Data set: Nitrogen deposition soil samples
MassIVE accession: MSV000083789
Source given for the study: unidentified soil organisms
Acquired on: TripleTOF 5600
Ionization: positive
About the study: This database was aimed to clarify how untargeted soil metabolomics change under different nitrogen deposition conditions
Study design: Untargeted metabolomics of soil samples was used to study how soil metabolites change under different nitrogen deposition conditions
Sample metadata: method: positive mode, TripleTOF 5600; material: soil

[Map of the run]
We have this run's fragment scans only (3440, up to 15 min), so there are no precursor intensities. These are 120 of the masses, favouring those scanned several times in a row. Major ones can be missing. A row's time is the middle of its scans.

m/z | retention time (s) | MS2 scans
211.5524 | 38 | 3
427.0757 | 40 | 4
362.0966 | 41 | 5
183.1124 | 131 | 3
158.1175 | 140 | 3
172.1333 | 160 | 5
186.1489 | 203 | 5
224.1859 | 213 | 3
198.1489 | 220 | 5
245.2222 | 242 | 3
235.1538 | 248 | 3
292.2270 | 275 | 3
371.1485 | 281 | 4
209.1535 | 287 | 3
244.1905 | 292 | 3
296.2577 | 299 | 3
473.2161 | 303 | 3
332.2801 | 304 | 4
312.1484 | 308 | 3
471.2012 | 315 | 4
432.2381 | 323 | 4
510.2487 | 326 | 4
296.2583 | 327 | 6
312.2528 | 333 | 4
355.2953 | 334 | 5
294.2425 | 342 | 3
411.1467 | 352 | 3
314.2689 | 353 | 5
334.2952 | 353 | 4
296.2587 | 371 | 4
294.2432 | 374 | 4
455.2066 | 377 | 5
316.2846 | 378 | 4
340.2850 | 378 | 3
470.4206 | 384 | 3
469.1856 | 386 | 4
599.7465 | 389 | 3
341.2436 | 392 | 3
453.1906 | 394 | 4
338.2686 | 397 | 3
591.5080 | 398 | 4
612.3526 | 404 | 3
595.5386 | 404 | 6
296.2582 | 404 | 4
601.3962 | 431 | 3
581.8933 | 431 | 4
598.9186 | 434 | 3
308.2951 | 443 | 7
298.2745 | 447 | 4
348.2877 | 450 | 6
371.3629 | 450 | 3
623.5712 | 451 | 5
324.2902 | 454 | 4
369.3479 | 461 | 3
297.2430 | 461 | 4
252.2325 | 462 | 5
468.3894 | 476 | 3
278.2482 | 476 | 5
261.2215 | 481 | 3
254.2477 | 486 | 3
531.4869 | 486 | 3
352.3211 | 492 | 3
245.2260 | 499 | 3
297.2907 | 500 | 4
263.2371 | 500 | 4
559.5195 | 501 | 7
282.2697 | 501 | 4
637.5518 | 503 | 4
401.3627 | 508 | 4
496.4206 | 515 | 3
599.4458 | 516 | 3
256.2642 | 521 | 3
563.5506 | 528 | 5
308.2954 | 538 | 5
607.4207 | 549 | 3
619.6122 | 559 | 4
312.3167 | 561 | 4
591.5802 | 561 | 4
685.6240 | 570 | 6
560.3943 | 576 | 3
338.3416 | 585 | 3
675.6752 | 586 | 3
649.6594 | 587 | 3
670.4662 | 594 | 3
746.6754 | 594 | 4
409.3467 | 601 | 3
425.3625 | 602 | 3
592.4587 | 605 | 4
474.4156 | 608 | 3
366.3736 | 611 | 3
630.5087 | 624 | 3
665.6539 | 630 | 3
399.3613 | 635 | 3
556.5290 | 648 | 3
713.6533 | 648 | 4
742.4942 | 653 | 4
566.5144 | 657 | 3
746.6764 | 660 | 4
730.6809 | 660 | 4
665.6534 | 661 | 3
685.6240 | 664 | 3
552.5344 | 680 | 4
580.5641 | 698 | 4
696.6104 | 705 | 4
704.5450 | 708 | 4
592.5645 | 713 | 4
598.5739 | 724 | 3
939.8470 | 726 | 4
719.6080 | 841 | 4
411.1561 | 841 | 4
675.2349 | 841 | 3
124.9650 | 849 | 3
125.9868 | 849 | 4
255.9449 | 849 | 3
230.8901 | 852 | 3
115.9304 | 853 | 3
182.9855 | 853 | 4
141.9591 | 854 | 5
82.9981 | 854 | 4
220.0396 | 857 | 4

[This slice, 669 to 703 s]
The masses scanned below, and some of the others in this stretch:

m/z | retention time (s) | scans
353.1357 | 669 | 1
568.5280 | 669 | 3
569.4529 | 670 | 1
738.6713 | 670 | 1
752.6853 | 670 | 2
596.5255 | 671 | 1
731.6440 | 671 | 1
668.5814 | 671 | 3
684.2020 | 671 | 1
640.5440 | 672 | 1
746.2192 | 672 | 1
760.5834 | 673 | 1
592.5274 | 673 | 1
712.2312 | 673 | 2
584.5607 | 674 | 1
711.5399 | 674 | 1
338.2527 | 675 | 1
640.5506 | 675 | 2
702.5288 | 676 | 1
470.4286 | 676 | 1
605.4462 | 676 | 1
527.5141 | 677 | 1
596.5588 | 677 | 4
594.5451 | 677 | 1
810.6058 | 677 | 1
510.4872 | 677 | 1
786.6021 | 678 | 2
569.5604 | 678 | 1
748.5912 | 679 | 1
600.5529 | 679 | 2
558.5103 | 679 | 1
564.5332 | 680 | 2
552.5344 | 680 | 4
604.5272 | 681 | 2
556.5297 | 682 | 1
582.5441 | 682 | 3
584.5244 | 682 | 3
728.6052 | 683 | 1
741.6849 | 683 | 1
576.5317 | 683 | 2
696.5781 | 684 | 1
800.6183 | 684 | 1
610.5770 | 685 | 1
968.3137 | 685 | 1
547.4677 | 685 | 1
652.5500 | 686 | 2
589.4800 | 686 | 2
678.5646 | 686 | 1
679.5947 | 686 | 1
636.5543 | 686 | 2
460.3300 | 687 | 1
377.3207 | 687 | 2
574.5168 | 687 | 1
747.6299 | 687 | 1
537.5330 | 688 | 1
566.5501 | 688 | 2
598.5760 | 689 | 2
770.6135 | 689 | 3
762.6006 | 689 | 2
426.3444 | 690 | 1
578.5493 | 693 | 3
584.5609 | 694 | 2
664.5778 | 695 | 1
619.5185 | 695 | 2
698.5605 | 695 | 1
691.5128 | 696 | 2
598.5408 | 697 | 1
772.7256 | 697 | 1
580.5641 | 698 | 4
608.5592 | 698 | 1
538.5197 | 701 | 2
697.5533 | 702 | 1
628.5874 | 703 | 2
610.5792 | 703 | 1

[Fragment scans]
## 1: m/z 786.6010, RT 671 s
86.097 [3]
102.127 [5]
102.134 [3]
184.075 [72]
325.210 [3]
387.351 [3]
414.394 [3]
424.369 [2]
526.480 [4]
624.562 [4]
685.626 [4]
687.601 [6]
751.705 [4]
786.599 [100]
Lipid: PC 36:2 (C44H84NO8P, [M+H]+). Sum composition; the individual chains are not resolved.
Assigned peaks: m/z 786.599 C44H85NO8P+ (precursor); m/z 414.394 C25H52NO3+; m/z 102.127 C6H16N+

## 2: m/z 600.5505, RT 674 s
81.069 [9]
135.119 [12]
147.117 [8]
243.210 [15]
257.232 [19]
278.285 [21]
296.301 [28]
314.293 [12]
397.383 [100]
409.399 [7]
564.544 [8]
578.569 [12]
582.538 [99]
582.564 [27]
Ion formula probably C36H74NO5+. This scan alone may not settle the call.

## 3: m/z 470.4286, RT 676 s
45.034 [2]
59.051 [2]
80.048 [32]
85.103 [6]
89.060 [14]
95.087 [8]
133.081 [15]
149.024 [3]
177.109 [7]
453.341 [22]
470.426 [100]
Low-mass fragments fit 95.087 C7H11+, 89.060 C4H9O2+, 45.034 C2H5O+.

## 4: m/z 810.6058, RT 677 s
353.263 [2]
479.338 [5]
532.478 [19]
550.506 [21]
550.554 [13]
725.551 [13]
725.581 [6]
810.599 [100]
Probably HexCer 38:1;O4, C44H85NO10, as [M+Na]+. This ion alone may not settle the call.
Assigned peaks: m/z 810.599 C44H85NNaO10+ (precursor); m/z 550.554 C36H72NO2+; m/z 479.338 C26H48NaO6+

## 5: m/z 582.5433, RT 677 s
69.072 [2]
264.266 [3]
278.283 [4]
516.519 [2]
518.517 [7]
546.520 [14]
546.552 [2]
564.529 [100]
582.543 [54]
Ion formula probably C36H72NO4+. This ion alone may not settle the call.

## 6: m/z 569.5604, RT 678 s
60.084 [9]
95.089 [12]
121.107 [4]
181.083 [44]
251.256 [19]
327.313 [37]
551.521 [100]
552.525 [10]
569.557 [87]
Ion formula C35H73N2O3+; adduct and structure open. This ion alone may not settle the call.

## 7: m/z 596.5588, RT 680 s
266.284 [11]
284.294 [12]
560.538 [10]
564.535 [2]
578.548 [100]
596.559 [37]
C37H74NO4+; most likely C37H73NO4 as [M+H]+. No structure assigned.
Assigned peaks: m/z 596.559 C37H74NO4+ (precursor); m/z 578.548 C37H72NO3+ loss of H2O; m/z 560.538 C37H70NO2+ loss of 2 H2O; m/z 284.294 C18H38NO+; m/z 266.284 C18H36N+

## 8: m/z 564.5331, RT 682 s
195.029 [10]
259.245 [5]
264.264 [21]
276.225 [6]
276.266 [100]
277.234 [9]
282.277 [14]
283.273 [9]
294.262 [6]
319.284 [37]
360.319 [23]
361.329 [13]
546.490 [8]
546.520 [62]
Ion formula probably C36H70NO3+.

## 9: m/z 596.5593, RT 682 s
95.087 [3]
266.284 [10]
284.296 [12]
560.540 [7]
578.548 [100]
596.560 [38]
C37H74NO4+; most likely C37H73NO4 as [M+H]+. No structure assigned.
Assigned peaks: m/z 596.560 C37H74NO4+ (precursor); m/z 578.548 C37H72NO3+ loss of H2O; m/z 560.540 C37H70NO2+ loss of 2 H2O; m/z 284.296 C18H38NO+; m/z 266.284 C18H36N+

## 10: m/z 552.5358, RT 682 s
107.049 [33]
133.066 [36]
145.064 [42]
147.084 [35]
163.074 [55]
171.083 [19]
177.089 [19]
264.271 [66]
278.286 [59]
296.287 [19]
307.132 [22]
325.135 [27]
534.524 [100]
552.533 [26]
Lipid: Cer 35:1;O2 (C35H69NO3, [M+H]+).
Assigned peaks: m/z 552.533 C35H70NO3+ (precursor); m/z 534.524 C35H68NO2+ loss of H2O; m/z 278.286 C19H36N+; m/z 264.271 C18H34N+; m/z 133.066 C9H9O+; m/z 107.049 C7H7O+

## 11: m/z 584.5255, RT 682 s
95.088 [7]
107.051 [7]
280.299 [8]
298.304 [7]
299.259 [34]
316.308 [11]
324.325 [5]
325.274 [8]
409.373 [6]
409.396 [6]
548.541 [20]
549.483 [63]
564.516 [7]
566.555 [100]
Fragments are those of a diacylglycerol. Mass fits DG 15:0_17:1, C35H66O5, as [M+NH4]+.
Assigned peaks: m/z 325.274 C20H37O3+; m/z 324.325 C21H42NO+; m/z 299.259 C18H35O3+; m/z 280.299 C19H38N+

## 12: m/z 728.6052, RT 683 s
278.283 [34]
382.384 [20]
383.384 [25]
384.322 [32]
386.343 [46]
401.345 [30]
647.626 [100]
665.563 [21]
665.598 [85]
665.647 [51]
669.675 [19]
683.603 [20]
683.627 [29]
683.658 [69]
Ion formula probably C42H82NO8+.

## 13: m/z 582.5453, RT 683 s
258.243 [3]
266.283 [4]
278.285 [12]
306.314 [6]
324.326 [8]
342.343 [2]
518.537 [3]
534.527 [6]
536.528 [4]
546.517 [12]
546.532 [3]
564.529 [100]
Ion formula probably C36H72NO4+. This ion alone may not settle the call.

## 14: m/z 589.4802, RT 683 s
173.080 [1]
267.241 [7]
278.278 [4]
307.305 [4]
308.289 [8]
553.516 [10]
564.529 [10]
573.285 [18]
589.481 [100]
Comes out with scan 11, and the two masses fit one molecule, C35H66O5, as [M+NH4]+ there and [M+Na]+ here. That would make the ion C35H66NaO5+.

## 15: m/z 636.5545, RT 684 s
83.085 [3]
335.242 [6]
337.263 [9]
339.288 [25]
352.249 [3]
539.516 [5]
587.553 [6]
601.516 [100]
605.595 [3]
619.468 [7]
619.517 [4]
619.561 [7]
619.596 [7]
C39H74NO5+; most likely C39H70O5 as [M+NH4]+. No structure assigned.
Assigned peaks: m/z 601.516 C39H69O4+ loss of H2O + NH3; m/z 539.516 C38H67O+; m/z 339.288 C21H39O3+

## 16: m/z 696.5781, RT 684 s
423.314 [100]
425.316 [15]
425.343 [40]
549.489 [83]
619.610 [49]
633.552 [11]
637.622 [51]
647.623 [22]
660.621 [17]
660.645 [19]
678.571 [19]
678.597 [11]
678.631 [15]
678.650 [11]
Ion formula probably C41H78NO7+.

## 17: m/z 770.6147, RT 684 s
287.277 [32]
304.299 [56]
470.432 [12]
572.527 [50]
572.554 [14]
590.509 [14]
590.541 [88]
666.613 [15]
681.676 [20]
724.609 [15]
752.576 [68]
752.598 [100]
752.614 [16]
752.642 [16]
C44H84NO9+; most likely C44H83NO9 as [M+H]+. No structure assigned.
Assigned peaks: m/z 752.598 C44H82NO8+ loss of H2O; m/z 724.609 C43H82NO7+ loss of CH2O2; m/z 590.509 C37H68NO4+ loss of C7H16O5; m/z 572.527 C34H70NO5+ loss of C10H14O4; m/z 304.299 C21H38N+

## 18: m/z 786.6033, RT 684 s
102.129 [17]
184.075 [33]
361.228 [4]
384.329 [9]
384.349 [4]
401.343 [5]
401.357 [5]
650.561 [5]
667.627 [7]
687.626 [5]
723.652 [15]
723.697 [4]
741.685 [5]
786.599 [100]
[M+H]+ of PC 36:2, C44H84NO8P (rule-based lipid annotation).
Assigned peaks: m/z 786.599 C44H85NO8P+ (precursor); m/z 667.627 C42H83O5+ loss of C2H2NO3P; m/z 401.343 C27H45O2+; m/z 384.349 C23H46NO3+; m/z 384.329 C26H42NO+; m/z 102.129 C6H16N+

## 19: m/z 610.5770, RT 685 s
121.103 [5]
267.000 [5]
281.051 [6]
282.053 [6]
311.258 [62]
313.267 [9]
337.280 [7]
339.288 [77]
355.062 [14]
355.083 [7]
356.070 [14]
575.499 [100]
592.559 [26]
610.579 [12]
Ion formula C38H76NO4+; adduct and structure open.

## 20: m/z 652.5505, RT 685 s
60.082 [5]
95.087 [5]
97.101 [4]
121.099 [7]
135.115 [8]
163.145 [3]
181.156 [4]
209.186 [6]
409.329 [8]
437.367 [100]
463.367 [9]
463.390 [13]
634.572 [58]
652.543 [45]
Ion formula probably C39H74NO6+.
Assigned peaks: m/z 437.367 C27H49O4+; m/z 409.329 C25H45O4+

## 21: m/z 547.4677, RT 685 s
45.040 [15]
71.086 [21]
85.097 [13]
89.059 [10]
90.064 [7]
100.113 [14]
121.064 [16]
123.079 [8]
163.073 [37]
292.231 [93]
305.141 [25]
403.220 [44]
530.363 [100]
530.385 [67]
Low-mass fragments fit 100.113 C6H14N+, 89.059 C4H9O2+, 71.086 C5H11+.

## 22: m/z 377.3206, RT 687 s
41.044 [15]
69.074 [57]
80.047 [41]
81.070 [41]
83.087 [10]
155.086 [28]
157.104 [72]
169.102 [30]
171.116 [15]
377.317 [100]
Ion formula probably C28H41+.

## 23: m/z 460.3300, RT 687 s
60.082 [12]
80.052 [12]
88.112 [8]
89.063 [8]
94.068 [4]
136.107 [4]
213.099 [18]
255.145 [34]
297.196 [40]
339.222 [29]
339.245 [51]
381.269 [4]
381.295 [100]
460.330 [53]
Low-mass fragments fit 88.112 C5H14N+, 60.082 C3H10N+.

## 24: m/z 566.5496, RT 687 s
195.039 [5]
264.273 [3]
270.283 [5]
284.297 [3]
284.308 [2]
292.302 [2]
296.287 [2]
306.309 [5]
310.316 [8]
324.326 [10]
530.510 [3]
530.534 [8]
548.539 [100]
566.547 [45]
C36H72NO3+; most likely C36H71NO3 as [M+H]+. No structure assigned.
Assigned peaks: m/z 566.547 C36H72NO3+ (precursor); m/z 548.539 C36H70NO2+ loss of H2O; m/z 530.534 C36H68NO+ loss of 2 H2O; m/z 324.326 C21H42NO+

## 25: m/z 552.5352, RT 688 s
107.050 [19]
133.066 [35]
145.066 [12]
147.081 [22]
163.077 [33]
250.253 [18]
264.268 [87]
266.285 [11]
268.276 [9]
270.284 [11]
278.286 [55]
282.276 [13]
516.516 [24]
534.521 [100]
C35H70NO3+; most likely C35H69NO3 as [M+H]+. No structure assigned.
Assigned peaks: m/z 534.521 C35H68NO2+ loss of H2O; m/z 516.516 C35H66NO+ loss of 2 H2O; m/z 278.286 C19H36N+; m/z 266.285 C18H36N+; m/z 264.268 C18H34N+; m/z 250.253 C17H32N+; m/z 147.081 C10H11O+; m/z 107.050 C7H7O+

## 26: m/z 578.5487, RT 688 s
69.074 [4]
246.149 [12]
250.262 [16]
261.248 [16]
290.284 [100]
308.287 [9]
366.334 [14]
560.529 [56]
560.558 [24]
Ion formula C37H72NO3+; adduct and structure open. This scan alone may not settle the call.

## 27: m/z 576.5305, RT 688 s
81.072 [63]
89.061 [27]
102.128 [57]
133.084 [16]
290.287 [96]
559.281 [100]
Ion formula probably C37H70NO3+. This scan alone may not settle the call.

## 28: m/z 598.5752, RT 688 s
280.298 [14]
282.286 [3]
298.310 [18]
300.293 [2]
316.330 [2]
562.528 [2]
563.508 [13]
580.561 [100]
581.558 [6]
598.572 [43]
Tentatively the lipid Cer 37:0;O3 (C37H75NO4, [M+H]+).
Assigned peaks: m/z 598.572 C37H76NO4+ (precursor); m/z 580.561 C37H74NO3+ loss of H2O; m/z 298.310 C19H40NO+; m/z 280.298 C19H38N+

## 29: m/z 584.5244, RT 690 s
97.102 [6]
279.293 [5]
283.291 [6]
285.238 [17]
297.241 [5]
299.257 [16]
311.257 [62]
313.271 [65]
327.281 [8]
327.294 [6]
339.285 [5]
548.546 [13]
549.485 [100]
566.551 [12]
diacylglycerol; DG 16:0_16:1; C35H66O5; [M+NH4]+.
Assigned peaks: m/z 549.485 C35H65O4+ loss of H2O + NH3; m/z 311.257 C19H35O3+; m/z 299.257 C18H35O3+; m/z 297.241 C18H33O3+; m/z 97.102 C7H13+

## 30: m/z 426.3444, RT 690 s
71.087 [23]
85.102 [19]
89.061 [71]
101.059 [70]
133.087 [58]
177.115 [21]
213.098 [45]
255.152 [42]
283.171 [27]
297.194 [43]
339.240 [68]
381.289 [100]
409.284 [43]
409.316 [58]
Neutral losses: NH3 to 409.316, C2H7N to 381.289. Low-mass fragments fit 85.102 C6H13+.

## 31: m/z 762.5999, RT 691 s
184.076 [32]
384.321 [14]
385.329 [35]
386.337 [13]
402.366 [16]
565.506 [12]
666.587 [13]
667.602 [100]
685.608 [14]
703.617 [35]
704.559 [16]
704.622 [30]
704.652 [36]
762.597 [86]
Tentatively the lipid PC 34:0 (C42H84NO8P, [M+H]+).
Assigned peaks: m/z 762.597 C42H85NO8P+ (precursor); m/z 704.559 C39H79NO7P+ loss of C3H6O; m/z 385.329 C23H45O4+; m/z 184.076 C12H10NO+

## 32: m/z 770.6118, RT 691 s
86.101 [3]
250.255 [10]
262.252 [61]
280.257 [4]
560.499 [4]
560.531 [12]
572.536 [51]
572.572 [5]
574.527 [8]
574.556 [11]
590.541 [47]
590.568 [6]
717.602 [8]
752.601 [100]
C44H84NO9+; most likely C44H83NO9 as [M+H]+. No structure assigned.
Assigned peaks: m/z 752.601 C44H82NO8+ loss of H2O; m/z 590.568 C42H72N+; m/z 574.556 C38H72NO2+ loss of C6H12O7; m/z 572.572 C39H74NO+ loss of C5H10O8; m/z 572.536 C38H70NO2+ loss of C6H14O7; m/z 262.252 C18H32N+; m/z 250.255 C17H32N+

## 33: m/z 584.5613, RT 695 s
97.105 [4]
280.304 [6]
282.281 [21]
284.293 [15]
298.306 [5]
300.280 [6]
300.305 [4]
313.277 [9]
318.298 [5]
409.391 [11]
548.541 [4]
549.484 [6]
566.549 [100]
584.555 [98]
Tentative: Cer 36:0;O3 (C36H73NO4, [M+H]+).
Assigned peaks: m/z 566.549 C36H72NO3+ loss of H2O; m/z 548.541 C36H70NO2+ loss of 2 H2O; m/z 318.298 C18H40NO3+; m/z 284.293 C18H38NO+; m/z 282.281 C18H36NO+

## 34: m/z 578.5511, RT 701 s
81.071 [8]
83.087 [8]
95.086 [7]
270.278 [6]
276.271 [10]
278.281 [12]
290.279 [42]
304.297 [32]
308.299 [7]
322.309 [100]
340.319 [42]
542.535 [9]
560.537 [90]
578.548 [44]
Ion formula C37H72NO3+; adduct and structure open.
Assigned peaks: m/z 578.548 C37H72NO3+ (precursor); m/z 560.537 C37H70NO2+ loss of H2O; m/z 542.535 C37H68NO+ loss of 2 H2O; m/z 340.319 C21H42NO2+; m/z 322.309 C21H40NO+; m/z 304.297 C21H38N+; m/z 276.271 C19H34N+; m/z 270.278 C17H36NO+; m/z 95.086 C7H11+; m/z 81.071 C6H9+

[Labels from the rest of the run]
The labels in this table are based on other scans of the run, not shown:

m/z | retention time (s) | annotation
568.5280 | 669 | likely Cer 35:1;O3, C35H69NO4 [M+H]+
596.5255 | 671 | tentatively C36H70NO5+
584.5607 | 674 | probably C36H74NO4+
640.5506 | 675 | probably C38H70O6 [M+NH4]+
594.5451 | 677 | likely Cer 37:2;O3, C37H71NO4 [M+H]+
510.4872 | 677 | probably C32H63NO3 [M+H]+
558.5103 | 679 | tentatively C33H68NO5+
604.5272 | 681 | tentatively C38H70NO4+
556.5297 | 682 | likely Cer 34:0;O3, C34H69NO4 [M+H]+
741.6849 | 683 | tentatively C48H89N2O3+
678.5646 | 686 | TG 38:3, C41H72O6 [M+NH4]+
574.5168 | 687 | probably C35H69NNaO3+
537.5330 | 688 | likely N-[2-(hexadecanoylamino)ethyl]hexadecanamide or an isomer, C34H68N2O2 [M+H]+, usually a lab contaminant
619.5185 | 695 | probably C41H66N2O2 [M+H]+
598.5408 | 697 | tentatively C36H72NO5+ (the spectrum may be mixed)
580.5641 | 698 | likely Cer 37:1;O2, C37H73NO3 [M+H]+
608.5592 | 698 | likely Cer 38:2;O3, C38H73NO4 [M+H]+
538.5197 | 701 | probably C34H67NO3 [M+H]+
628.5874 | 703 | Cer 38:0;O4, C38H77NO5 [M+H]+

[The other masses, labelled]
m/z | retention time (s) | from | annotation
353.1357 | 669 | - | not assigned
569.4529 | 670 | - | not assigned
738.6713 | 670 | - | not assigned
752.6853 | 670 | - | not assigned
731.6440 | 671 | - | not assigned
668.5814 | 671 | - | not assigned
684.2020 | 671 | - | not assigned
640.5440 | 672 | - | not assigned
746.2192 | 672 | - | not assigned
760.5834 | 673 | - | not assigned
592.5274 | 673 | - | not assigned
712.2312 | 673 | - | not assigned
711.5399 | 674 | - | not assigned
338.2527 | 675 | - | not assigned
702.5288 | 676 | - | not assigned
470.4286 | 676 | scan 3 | not assigned
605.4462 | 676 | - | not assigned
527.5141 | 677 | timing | probably [M+NH4]+ of the molecule that gives 510.4872 (C32H63NO3)
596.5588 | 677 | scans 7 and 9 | probably C37H73NO4 [M+H]+
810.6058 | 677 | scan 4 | likely HexCer 38:1;O4, C44H85NO10 [M+Na]+
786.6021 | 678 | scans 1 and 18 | PC 36:2, C44H84NO8P [M+H]+
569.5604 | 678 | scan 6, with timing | probably [M+NH4]+ of the molecule that gives 552.5344 (Cer 35:1;O2)
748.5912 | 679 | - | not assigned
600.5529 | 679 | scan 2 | tentatively C36H74NO5+
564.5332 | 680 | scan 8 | tentatively C36H70NO3+
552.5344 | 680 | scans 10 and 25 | Cer 35:1;O2, C35H69NO3 [M+H]+
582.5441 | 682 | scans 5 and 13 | tentatively C36H72NO4+
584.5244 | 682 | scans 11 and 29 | DG 15:0_17:1, C35H66O5 [M+NH4]+
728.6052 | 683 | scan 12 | tentatively C42H82NO8+
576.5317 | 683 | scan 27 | tentatively C37H70NO3+
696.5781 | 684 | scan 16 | tentatively C41H78NO7+
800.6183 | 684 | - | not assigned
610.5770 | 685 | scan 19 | probably C38H76NO4+
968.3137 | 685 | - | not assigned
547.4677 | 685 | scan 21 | not assigned
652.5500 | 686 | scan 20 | tentatively C39H74NO6+
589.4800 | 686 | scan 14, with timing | probably [M+Na]+ of the molecule that gives 584.5244 (DG 15:0_17:1)
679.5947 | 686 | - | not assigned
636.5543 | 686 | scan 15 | probably C39H70O5 [M+NH4]+
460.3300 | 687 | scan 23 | not assigned
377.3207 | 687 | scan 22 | tentatively C28H41+
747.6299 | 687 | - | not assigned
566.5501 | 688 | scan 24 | probably C36H71NO3 [M+H]+
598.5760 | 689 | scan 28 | tentatively Cer 37:0;O3, C37H75NO4 [M+H]+
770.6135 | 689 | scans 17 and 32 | probably C44H83NO9 [M+H]+
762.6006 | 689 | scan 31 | tentatively PC 34:0, C42H84NO8P [M+H]+
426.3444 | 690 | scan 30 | not assigned
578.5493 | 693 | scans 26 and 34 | probably C37H72NO3+
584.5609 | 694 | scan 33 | tentatively Cer 36:0;O3 or an isomer, C36H73NO4 [M+H]+
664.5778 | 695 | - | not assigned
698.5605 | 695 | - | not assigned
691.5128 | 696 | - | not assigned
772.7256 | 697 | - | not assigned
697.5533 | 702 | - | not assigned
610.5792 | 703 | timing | probably [M+H-H2O]+ of the molecule that gives 628.5874 (Cer 38:0;O4)

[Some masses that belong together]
- At 677 s, 2 masses probably come from one molecule, C32H63NO3: 510.4872 [M+H]+ and 527.5141 [M+NH4]+.
- At 680 s, 2 masses probably come from one molecule, Cer 35:1;O2 (C35H69NO3): 552.5344 [M+H]+ and 569.5604 [M+NH4]+.
- At 682 s, 2 masses probably come from one molecule, DG 15:0_17:1 (C35H66O5): 584.5244 [M+NH4]+ and 589.4800 [M+Na]+.
- At 703 s, 2 masses probably come from one molecule, Cer 38:0;O4 (C38H77NO5): 628.5874 [M+H]+ and 610.5792 [M+H-H2O]+.